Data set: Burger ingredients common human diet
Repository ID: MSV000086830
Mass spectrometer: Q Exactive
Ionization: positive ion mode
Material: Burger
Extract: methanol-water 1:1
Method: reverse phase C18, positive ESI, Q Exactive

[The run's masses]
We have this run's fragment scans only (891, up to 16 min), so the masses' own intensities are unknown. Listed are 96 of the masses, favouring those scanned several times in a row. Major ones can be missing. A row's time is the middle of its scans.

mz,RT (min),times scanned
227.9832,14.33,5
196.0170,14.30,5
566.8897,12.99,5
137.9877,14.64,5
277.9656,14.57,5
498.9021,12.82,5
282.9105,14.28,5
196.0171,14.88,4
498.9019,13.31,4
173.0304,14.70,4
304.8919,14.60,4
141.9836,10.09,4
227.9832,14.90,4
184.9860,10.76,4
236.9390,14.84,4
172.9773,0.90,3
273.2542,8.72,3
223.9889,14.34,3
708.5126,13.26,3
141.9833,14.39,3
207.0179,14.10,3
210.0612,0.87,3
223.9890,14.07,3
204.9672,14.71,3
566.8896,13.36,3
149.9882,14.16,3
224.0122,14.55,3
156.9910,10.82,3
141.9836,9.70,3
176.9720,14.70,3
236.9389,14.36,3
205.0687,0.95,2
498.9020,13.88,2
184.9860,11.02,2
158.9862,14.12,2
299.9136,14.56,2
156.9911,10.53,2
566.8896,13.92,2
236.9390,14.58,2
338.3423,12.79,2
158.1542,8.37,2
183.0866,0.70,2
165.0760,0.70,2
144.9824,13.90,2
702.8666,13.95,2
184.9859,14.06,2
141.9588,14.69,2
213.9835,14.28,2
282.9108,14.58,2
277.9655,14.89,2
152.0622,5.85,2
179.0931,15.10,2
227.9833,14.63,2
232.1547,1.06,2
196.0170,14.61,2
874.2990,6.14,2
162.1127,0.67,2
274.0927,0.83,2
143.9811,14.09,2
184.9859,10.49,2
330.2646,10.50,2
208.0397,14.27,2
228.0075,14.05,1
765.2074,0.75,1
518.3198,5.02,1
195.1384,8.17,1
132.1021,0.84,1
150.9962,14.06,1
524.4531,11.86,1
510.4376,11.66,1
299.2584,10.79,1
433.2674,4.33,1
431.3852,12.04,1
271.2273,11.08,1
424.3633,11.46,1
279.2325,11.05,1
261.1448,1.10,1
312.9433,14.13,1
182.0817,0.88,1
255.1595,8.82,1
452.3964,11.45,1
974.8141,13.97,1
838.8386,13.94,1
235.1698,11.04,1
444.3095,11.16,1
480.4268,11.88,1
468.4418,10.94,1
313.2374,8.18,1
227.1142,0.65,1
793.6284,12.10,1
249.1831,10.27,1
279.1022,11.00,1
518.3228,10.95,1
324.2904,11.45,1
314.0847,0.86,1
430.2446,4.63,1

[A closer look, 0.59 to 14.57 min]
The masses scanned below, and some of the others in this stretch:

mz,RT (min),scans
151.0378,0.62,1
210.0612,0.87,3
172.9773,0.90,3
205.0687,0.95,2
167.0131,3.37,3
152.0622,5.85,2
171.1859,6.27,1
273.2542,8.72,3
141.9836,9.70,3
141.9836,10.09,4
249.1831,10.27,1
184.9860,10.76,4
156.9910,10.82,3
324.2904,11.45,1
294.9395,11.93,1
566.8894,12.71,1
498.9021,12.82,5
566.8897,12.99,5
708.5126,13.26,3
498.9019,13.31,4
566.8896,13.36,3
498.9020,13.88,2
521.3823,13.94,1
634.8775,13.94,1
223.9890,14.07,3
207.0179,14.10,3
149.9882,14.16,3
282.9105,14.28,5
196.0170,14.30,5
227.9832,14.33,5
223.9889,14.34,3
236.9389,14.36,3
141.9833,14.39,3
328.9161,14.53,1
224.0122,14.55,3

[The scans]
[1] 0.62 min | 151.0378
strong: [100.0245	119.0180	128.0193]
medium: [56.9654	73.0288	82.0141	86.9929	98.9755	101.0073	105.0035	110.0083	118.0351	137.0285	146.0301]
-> Probably not a sample metabolite as such: magnesium adduct ion, MgC8H8Na+. Confidence 0.53.

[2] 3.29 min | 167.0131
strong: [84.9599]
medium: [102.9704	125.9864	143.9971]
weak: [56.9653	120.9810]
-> Reads as inorganic or metal-containing ion. Confidence 0.80.

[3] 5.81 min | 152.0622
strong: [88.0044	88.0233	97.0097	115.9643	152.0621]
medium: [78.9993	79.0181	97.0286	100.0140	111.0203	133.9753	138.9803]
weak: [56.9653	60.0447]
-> Unassigned.

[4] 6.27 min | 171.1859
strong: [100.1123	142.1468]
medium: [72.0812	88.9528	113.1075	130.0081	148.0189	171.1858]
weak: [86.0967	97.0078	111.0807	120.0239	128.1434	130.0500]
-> C10H23N2+; most likely C10H22N2 as [M+H]+. No structure assigned. Confidence 0.73.
Peak formulas, by exact mass: 171.1858 C10H23N2+ precursor; 113.1075 C6H13N2+; 100.1123 C6H14N+; 86.0967 C5H12N+; 72.0812 C4H10N+

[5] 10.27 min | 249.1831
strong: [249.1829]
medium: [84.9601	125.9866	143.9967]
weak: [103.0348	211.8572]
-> The ion is C14H26NaO2+. This ion alone may not settle the call.

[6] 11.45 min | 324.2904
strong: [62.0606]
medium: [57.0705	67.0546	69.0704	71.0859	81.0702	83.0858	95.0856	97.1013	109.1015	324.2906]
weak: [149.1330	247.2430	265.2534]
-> A weak lead: NAE 18:2, C20H37NO2, [M+H]+. Confidence 0.68.
Peak formulas, by exact mass: 324.2906 C20H38NO2+ precursor; 265.2534 C18H33O+; 247.2430 C18H31+; 149.1330 C11H17+; 109.1015 C8H13+; 97.1013 C7H13+; 95.0856 C7H11+; 83.0858 C6H11+; 81.0702 C6H9+; 71.0859 C5H11+; 69.0704 C5H9+; 67.0546 C5H7+; 62.0606 C2H8NO+; 57.0705 C4H9+

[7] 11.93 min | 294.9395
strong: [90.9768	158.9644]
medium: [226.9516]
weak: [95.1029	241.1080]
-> Reads as salt cluster ion. Confidence 0.80.

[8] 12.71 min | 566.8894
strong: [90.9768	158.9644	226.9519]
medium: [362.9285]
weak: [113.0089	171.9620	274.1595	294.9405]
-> Reads as salt cluster ion. Confidence 0.80.

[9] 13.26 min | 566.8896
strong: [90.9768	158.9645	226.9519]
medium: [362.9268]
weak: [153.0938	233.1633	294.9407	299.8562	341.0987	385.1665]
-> Reads as salt cluster ion. Confidence 0.80.

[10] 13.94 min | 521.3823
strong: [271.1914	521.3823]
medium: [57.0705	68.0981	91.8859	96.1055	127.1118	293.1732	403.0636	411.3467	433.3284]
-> Ion formula probably C29H54NaO6+.
Peak formulas, by exact mass: 521.3823 C29H54NaO6+ precursor; 433.3284 C25H46NaO4+; 411.3467 C25H47O4+; 293.1732 C15H26NaO4+; 271.1914 C15H27O4+; 127.1118 C8H15O+; 57.0705 C4H9+

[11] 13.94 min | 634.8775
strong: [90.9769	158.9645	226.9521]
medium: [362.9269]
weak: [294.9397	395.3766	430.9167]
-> Reads as salt cluster ion. Confidence 0.80.

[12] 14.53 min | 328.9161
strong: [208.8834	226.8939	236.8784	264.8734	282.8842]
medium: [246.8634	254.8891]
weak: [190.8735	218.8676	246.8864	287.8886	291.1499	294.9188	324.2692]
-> Reads as inorganic or metal-containing ion. Confidence 0.80.

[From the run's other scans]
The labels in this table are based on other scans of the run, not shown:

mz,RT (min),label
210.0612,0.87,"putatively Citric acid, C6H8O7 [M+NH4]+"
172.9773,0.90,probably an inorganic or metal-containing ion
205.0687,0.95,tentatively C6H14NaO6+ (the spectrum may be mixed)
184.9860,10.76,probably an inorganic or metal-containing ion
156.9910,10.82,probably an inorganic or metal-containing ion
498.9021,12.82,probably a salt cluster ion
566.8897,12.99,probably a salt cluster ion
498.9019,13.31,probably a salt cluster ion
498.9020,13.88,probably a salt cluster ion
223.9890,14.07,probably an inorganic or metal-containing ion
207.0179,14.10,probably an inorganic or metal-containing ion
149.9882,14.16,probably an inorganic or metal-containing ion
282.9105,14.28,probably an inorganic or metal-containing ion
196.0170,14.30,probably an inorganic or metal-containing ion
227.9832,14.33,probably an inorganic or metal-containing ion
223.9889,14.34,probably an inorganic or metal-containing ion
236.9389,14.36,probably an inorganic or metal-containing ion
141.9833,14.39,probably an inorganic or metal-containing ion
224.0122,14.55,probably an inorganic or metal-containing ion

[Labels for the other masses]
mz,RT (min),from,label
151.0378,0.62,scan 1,probably a magnesium adduct ion
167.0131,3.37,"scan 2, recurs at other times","probably an inorganic or metal-containing ion (perhaps background, or a peak's tail)"
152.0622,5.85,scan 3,unknown
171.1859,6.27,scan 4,probably C10H22N2 [M+H]+
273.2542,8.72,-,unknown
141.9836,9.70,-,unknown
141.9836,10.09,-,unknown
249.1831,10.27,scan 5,probably C14H26NaO2+
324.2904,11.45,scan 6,"tentatively NAE 18:2, C20H37NO2 [M+H]+"
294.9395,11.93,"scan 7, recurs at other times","probably a salt cluster ion (perhaps background, or a peak's tail)"
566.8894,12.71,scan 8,probably a salt cluster ion
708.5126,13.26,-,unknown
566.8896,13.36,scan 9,probably a salt cluster ion
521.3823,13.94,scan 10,tentatively C29H54NaO6+
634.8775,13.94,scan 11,probably a salt cluster ion
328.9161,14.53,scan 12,probably an inorganic or metal-containing ion